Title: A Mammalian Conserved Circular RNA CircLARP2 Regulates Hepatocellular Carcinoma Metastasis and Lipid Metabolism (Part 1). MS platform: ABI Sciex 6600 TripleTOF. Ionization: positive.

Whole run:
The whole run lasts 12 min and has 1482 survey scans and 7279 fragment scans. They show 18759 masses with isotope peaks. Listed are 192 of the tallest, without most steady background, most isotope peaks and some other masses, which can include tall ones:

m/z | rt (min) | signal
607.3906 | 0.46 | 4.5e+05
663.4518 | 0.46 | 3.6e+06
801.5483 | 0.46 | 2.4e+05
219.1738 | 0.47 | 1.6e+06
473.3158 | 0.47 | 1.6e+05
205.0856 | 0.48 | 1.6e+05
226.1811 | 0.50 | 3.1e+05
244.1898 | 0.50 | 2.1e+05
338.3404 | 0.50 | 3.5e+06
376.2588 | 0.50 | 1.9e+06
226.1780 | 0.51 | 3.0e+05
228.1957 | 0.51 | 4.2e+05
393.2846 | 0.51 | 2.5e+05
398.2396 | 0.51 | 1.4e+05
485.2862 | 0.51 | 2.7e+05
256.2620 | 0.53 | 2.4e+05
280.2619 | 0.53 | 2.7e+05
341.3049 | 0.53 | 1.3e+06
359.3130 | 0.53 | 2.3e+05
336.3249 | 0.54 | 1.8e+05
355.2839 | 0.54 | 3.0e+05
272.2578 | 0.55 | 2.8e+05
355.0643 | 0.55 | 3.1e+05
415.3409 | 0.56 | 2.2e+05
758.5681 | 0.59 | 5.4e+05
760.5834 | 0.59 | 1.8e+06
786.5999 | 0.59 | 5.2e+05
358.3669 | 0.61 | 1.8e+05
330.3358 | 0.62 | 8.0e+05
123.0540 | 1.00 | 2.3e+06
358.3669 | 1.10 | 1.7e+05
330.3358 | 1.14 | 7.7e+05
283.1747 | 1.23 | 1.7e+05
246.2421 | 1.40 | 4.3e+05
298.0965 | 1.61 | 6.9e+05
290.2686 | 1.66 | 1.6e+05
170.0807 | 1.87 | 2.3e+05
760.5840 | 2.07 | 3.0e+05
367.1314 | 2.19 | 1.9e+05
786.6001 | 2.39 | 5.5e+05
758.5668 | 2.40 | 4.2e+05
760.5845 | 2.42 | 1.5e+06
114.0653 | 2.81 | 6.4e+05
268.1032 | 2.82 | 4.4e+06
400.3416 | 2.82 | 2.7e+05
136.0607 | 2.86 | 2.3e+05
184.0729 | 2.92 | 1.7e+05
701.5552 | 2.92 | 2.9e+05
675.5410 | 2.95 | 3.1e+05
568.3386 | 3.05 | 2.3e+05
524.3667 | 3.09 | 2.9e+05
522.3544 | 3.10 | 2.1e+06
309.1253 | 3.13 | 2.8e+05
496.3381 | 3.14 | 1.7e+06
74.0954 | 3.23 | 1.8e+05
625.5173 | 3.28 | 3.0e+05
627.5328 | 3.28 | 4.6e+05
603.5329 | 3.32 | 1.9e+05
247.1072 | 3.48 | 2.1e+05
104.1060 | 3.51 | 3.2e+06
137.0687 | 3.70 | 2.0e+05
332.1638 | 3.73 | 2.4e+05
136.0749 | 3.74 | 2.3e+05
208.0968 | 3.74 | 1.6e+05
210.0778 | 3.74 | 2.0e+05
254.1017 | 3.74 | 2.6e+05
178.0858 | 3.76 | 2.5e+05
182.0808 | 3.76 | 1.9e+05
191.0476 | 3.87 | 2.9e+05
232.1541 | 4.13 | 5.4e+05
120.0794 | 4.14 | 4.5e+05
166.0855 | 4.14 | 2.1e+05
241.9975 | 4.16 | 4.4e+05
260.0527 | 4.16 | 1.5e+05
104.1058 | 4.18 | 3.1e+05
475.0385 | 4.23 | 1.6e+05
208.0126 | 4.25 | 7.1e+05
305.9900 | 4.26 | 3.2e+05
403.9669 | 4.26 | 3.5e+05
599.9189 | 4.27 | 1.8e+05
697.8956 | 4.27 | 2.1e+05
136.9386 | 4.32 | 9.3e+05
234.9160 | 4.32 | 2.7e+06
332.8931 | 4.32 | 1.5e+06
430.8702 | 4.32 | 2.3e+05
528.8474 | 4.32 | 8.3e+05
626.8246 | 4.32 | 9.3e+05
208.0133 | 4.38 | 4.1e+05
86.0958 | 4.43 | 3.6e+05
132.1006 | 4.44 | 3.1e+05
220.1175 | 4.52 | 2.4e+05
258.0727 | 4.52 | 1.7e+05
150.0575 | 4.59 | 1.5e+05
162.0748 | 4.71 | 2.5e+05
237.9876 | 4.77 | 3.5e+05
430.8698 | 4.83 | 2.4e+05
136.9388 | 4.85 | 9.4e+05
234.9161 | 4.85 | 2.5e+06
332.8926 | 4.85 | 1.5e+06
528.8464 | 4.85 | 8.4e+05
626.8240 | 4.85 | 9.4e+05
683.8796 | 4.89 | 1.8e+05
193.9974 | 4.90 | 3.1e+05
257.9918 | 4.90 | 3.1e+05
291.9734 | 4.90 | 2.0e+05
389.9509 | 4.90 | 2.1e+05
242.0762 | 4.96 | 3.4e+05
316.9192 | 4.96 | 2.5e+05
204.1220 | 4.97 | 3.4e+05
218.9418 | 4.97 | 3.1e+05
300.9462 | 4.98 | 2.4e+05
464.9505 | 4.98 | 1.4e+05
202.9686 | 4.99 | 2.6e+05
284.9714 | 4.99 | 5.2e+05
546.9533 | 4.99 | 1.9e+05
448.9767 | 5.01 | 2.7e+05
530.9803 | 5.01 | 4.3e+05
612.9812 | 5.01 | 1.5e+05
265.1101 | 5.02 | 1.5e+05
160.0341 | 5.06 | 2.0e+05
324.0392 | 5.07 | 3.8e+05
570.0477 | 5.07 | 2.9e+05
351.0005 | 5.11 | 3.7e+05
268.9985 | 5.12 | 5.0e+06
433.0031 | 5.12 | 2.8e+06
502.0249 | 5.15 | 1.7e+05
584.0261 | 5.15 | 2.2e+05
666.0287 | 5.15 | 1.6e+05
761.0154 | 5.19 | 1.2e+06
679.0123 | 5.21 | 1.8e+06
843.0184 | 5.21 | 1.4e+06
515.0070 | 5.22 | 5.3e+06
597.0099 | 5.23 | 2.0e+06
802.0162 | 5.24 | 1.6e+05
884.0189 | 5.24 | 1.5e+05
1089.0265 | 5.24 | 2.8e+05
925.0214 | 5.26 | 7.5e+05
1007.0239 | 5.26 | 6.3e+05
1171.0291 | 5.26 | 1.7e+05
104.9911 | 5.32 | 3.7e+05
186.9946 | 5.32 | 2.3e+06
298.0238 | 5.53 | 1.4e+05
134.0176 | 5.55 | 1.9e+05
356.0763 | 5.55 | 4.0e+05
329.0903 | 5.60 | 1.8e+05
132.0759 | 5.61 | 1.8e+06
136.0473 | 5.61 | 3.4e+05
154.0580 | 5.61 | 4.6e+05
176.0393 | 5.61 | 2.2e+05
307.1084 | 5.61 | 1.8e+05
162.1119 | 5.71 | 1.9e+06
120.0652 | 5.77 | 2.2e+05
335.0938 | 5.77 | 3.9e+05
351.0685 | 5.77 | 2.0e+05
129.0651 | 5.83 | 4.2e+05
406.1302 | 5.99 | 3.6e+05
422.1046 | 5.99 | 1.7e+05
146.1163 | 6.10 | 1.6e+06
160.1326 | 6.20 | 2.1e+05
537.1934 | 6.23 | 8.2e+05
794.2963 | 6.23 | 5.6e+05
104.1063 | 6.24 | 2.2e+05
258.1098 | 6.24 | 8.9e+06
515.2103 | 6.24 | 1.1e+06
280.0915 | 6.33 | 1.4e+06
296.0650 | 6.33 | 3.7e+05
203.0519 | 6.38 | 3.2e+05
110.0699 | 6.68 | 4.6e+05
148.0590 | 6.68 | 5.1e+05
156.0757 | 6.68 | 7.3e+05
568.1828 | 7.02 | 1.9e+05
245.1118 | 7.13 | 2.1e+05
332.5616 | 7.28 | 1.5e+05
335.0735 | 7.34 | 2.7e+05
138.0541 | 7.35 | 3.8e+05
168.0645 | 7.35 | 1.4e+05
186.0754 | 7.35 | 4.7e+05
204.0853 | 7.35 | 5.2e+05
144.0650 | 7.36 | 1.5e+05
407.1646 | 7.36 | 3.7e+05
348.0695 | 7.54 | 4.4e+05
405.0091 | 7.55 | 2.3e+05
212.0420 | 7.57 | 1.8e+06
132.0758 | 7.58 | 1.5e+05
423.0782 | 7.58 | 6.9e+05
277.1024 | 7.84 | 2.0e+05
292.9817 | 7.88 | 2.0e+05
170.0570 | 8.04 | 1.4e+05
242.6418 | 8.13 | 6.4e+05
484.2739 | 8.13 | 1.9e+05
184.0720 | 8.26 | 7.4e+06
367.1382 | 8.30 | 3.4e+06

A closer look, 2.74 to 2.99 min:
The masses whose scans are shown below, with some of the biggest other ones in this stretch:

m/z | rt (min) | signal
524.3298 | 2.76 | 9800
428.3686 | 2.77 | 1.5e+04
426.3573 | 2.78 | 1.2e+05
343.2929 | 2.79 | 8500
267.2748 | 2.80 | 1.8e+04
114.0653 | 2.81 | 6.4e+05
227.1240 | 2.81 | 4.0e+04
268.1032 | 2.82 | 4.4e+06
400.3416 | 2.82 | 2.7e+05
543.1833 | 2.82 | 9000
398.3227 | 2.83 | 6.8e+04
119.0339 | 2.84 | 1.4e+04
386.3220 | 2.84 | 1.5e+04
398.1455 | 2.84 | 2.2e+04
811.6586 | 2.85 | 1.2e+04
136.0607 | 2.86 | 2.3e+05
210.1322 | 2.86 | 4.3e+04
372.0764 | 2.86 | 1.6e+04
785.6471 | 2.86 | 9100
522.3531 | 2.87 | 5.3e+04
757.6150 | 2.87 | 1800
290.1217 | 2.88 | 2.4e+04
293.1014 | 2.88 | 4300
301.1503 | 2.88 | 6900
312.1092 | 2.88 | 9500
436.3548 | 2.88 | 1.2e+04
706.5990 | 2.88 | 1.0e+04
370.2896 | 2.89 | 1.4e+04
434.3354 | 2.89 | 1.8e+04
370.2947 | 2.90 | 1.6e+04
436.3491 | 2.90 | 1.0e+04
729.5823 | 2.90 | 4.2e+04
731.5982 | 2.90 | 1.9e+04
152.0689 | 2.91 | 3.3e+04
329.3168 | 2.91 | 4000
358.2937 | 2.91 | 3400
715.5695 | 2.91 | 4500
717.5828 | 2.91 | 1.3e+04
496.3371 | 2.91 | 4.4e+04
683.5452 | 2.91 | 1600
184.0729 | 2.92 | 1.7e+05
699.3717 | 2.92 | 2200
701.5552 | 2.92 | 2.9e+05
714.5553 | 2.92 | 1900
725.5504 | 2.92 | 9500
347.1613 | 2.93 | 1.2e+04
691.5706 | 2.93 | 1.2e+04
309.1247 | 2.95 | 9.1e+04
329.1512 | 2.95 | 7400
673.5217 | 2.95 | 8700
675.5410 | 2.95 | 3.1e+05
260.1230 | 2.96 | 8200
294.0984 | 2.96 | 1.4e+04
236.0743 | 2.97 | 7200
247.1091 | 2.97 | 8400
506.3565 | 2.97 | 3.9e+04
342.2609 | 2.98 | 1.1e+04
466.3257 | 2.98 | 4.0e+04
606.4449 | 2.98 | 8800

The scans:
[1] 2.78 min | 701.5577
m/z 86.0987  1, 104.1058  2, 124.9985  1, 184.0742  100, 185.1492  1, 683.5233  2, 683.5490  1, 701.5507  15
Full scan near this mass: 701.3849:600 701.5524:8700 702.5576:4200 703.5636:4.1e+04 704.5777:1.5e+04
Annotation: sphingomyelin; SM 34:2;O2; C39H77N2O6P; [M+H]+.

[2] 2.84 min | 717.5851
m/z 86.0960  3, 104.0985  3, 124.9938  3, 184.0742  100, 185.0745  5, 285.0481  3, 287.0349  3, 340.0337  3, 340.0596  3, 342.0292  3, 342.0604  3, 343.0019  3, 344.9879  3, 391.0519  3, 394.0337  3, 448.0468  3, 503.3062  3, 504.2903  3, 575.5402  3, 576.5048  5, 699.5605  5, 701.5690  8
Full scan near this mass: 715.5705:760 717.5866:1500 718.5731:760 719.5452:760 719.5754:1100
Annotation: [M+H]+ of SM 35:1;O2, C40H81N2O6P (rule-based lipid annotation). Sum composition; the individual chains are not resolved.

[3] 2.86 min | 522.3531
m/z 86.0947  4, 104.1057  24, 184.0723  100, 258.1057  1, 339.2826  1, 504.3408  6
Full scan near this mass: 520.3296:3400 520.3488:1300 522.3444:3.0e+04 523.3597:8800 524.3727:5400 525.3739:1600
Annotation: LPC 18:1, C26H52NO7P, [M+H]+; lysophosphatidylcholine by its class-specific fragments.
Peak assignments:
- 104.1057 C5H14NO+
- 184.0723 C5H15NO4P+
- 504.3408 C26H51NO6P+ (H2O lost)

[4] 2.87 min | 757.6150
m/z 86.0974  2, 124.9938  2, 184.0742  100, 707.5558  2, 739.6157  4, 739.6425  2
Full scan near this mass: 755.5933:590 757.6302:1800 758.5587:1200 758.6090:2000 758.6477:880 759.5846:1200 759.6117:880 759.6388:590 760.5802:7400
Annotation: Likely formula C43H85N2O6P ([M+H]+, ion C43H86N2O6P+). Class: Sphingolipids.

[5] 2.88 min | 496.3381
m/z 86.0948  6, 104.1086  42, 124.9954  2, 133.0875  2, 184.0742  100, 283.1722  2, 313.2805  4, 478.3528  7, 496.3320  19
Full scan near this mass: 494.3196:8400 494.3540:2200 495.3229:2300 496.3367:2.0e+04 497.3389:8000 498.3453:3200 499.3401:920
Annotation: Composition C24H51NO7P+; not identified further. Class: Glycerophospholipids. May be an in-source fragment.

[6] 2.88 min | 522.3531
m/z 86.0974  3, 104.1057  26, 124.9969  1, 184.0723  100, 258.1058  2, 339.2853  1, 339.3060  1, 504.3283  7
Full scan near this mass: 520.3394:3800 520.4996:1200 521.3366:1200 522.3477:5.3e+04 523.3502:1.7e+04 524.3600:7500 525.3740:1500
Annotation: lysophosphatidylcholine; LPC 18:1; C26H52NO7P; [M+H]+.
Peak assignments:
- 104.1057 C5H14NO+
- 184.0723 C5H15NO4P+

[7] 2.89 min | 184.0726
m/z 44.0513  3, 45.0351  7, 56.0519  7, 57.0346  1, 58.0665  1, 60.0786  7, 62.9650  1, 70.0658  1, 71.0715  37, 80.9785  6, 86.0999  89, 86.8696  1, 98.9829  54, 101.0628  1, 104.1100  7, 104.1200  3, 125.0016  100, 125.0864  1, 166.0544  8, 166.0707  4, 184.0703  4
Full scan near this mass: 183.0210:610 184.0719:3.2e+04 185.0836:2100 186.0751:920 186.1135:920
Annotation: Comes out with scan 1, which has this ion among its fragments, so it may be a piece formed before the scan. Without that clue: Composition C5H15NO4P+; not identified further. A better scan would help confirm this. Some main peaks are unassigned, so the spectrum may be mixed.

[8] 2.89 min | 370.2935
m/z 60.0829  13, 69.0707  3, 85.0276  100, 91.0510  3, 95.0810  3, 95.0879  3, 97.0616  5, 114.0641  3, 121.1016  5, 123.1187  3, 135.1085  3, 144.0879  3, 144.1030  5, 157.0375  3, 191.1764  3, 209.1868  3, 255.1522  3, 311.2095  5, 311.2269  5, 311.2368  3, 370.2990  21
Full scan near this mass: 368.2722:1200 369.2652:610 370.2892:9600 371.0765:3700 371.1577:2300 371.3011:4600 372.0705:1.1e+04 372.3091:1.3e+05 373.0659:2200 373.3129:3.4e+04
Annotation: Tentative composition C21H40NO4+. A better scan would help confirm this.
Peak assignments:
- 85.0276 C4H5O2+
- 121.1016 C9H13+
- 144.1030 C7H14NO2+
- 370.2990 precursor

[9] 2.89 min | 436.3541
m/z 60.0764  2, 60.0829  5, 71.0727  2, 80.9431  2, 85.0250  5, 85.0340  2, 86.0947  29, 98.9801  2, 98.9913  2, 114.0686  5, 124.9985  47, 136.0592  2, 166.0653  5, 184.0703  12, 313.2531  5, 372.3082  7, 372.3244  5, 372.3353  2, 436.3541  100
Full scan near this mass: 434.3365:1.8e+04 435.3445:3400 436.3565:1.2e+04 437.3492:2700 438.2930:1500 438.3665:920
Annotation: Tentative composition C23H51NO4P+. Class: Organonitrogen compounds.
Peak assignments:
- 124.9985 C2H6O4P+
- 436.3541 precursor

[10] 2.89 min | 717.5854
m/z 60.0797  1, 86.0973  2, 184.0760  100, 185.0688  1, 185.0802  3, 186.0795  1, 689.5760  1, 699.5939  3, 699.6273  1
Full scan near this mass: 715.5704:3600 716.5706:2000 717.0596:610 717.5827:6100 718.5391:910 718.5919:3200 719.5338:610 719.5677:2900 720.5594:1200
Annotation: Lipid SM 35:1;O2 (C40H81N2O6P, [M+H]+); chains and positions are not fixed.
Peak assignments:
- 184.0760 C12H10NO+

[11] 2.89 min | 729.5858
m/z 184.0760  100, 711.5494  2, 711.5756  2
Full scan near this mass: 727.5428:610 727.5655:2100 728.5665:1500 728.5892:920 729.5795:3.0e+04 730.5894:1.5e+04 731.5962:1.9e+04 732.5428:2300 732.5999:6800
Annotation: Probably SM 36:2;O2, C41H81N2O6P, as [M+H]+. A better scan would help confirm this.
Peak assignments:
- 184.0760 C12H10NO+

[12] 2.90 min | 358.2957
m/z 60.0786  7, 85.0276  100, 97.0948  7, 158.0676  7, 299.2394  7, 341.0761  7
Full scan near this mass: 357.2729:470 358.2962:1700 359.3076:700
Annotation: Composition C20H40NO4+; not identified further. Class: Fatty Acyls. A better scan would help confirm this.
Peak assignments:
- 85.0276 C4H5O2+

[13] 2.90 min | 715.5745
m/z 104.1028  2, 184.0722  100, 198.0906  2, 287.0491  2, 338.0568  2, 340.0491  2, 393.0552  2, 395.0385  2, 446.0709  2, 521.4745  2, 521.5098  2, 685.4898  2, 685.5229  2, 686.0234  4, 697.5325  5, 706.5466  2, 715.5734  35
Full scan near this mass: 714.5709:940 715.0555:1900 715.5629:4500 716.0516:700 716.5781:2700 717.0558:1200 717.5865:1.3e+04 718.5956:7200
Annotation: [M+H]+ of SM 35:2;O2, C40H79N2O6P (rule-based lipid annotation).
Peak assignments:
- 184.0722 C5H15NO4P+
- 715.5734 precursor

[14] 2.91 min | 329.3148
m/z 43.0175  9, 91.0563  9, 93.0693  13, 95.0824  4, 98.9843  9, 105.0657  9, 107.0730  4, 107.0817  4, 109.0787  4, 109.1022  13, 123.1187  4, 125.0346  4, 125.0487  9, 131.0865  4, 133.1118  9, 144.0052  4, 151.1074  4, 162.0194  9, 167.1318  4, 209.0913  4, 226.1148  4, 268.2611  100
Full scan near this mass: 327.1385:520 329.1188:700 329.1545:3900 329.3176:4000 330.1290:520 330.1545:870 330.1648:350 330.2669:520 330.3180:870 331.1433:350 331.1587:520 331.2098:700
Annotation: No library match. Ranked ion formulas (unconfirmed): C19H41N2O2+ 0.46. Low-mass fragments fit 109.1022 C8H13+, 43.0175 C2H3O+. The spectrum may be mixed.

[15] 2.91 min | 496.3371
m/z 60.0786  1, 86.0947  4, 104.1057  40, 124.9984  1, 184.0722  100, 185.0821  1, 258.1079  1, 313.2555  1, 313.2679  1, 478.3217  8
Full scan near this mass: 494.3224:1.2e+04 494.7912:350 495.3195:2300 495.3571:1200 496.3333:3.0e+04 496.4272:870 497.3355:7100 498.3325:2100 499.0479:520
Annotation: [M+H]+ of LPC 16:0, C24H50NO7P (rule-based lipid annotation).
Peak assignments:
- 104.1057 C5H14NO+
- 184.0722 C5H15NO4P+

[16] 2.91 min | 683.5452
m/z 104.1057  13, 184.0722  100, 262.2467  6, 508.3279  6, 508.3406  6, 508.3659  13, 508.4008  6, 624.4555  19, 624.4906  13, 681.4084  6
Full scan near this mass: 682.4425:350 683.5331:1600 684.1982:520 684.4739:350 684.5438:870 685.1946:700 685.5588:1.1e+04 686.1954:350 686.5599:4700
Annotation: Tentative composition C39H76N2O5P+. This ion alone may not settle the call.
Peak assignments:
- 104.1057 C5H14NO+
- 184.0722 C5H15NO4P+

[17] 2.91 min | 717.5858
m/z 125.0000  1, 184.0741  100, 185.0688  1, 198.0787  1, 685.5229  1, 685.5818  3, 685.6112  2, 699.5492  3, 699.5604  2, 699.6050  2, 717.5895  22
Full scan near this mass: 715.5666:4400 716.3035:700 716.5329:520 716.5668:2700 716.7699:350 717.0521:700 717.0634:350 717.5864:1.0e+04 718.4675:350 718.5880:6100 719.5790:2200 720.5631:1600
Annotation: Level 3: SM 35:1;O2 | C40H81N2O6P | [M+H]+. Sum composition; the individual chains are not resolved.

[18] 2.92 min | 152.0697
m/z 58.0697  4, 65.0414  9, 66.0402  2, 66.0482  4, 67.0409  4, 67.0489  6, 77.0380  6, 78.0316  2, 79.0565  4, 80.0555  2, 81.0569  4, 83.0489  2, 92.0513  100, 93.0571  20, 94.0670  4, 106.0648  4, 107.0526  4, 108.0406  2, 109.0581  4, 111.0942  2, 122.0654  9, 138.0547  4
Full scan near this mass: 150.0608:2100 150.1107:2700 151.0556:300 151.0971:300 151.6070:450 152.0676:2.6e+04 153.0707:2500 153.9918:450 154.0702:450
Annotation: Composition C8H10NO2+; not identified further. A better scan would help confirm this. Some main peaks are unassigned, so the spectrum may be mixed.

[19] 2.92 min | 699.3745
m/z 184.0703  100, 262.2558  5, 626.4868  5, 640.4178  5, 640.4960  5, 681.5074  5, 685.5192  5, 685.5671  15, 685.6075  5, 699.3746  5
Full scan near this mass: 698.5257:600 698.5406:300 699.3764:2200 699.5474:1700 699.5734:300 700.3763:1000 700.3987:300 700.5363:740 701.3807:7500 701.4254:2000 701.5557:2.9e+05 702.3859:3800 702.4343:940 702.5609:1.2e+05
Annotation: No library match. Ranked ion formulas (unconfirmed): C43H50F3N2O3+ 0.82. The first would be C43H49F3N2O3 as [M+H]+.

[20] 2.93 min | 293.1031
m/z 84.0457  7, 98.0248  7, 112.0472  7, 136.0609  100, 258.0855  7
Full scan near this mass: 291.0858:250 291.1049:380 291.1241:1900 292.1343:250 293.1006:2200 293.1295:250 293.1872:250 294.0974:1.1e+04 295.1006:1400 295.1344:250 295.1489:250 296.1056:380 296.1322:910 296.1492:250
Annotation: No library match. Formula: undetermined. Low-mass fragments fit 98.0248 C4H4NO2+, 84.0457 C4H6NO+.

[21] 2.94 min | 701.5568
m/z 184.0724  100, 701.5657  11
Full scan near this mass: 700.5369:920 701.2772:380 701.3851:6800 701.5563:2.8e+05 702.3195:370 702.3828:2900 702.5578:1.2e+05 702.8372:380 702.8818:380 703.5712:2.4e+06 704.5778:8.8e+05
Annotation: Lipid SM 34:2;O2 (C39H77N2O6P, [M+H]+); chains and positions are not fixed. A better scan would help confirm this.
Peak assignments:
- 184.0724 C5H15NO4P+
- 701.5657 precursor

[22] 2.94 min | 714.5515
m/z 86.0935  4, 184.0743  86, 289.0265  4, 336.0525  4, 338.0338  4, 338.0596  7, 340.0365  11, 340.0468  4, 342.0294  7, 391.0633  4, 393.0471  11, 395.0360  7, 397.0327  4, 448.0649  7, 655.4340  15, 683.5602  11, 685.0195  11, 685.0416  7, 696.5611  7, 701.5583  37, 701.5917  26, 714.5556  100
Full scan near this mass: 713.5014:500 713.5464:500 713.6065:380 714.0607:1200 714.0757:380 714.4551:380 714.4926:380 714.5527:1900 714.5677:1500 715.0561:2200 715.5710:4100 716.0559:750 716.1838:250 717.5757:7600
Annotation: Tentative composition C39H77N3O6P+. This ion alone may not settle the call. The spectrum may be mixed.

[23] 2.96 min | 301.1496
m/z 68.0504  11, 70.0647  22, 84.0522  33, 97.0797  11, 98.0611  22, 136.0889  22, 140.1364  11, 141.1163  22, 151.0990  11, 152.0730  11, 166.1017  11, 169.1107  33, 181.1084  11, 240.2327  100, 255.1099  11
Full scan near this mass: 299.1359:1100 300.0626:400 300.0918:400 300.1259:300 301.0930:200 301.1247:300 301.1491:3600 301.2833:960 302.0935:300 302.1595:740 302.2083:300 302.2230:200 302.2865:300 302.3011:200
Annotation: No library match. Formula: undetermined. Neutral losses: C2H6O to 255.1099. Low-mass fragments fit 98.0611 C5H8NO+, 70.0647 C4H8N+, 68.0504 C4H6N+.

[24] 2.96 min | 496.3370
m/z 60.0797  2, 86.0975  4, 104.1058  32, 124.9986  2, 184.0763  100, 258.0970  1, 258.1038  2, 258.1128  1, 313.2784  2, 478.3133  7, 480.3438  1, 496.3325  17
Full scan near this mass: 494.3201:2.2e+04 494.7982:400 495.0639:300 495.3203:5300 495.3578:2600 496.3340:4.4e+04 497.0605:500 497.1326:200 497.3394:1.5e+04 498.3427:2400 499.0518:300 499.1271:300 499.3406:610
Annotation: [M]+ of LPC 16:0, C24H51NO7P; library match, given at the level the spectrum supports. Class: lysophosphatidylcholine.
Peak assignments:
- 60.0797 C3H10N+
- 86.0975 C5H12N+
- 104.1058 C5H14NO+
- 124.9986 C2H6O4P+
- 184.0763 C12H10NO+

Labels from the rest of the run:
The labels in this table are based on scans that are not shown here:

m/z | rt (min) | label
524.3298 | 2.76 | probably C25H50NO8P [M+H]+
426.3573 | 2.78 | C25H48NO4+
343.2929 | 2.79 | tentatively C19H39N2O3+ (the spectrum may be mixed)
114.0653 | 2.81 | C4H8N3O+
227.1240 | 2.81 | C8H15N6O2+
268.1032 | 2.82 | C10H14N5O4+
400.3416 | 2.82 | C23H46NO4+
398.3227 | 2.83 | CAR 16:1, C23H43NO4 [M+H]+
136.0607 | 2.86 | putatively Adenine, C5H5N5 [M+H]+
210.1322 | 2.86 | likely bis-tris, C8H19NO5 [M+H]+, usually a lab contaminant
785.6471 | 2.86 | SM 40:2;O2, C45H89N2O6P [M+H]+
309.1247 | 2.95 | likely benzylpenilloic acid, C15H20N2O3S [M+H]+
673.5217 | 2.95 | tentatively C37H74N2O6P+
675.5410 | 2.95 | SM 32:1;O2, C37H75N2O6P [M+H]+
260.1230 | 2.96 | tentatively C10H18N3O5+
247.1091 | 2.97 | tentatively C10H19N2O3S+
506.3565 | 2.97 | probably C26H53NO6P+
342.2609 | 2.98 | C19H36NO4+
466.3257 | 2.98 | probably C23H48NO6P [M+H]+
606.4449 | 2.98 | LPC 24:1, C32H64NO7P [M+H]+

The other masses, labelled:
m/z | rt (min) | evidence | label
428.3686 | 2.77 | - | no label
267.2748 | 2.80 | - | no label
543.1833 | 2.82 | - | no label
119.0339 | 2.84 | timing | probably [M+H-NH3]+ of the molecule that gives 136.0607 (putatively Adenine)
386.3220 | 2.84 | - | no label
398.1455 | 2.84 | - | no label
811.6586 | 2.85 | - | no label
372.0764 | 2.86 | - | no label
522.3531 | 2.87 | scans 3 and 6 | LPC 18:1, C26H52NO7P [M+H]+
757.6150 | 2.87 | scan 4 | probably C43H85N2O6P [M+H]+
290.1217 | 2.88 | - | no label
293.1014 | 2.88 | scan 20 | no label
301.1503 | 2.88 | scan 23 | no label
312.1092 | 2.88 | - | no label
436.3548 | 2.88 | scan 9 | tentatively C23H51NO4P+
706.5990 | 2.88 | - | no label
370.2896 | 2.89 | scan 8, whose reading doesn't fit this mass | no label
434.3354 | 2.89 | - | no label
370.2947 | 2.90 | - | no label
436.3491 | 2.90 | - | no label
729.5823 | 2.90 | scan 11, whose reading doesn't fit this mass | no label
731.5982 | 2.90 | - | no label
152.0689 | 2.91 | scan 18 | probably C8H10NO2+ (the spectrum may be mixed)
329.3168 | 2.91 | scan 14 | no label
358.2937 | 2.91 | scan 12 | probably C20H40NO4+
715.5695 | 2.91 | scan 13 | SM 35:2;O2, C40H79N2O6P [M+H]+
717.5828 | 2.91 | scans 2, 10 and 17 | SM 35:1;O2, C40H81N2O6P [M+H]+
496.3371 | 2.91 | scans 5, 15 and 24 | LPC 16:0, C24H50NO7P [M+H]+
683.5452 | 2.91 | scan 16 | tentatively C39H76N2O5P+
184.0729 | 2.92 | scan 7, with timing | C5H15NO4P+, probably an in-source fragment of the molecule that gives 701.5552 (SM 34:2;O2)
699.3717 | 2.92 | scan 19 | no label
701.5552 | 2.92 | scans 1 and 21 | SM 34:2;O2, C39H77N2O6P [M+H]+
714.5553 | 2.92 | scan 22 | tentatively C39H77N3O6P+ (the spectrum may be mixed)
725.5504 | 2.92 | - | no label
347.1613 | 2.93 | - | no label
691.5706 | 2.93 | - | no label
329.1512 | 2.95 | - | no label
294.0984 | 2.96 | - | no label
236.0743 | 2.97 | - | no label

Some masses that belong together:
- At 2.86 min, 2 masses probably come from one molecule, putatively Adenine (C5H5N5): 136.0607 [M+H]+ and 119.0339 [M+H-NH3]+.
- At 2.92 min, 2 masses probably come from one molecule, SM 34:2;O2 (C39H77N2O6P): 701.5552 [M+H]+ and 184.0729 fragment.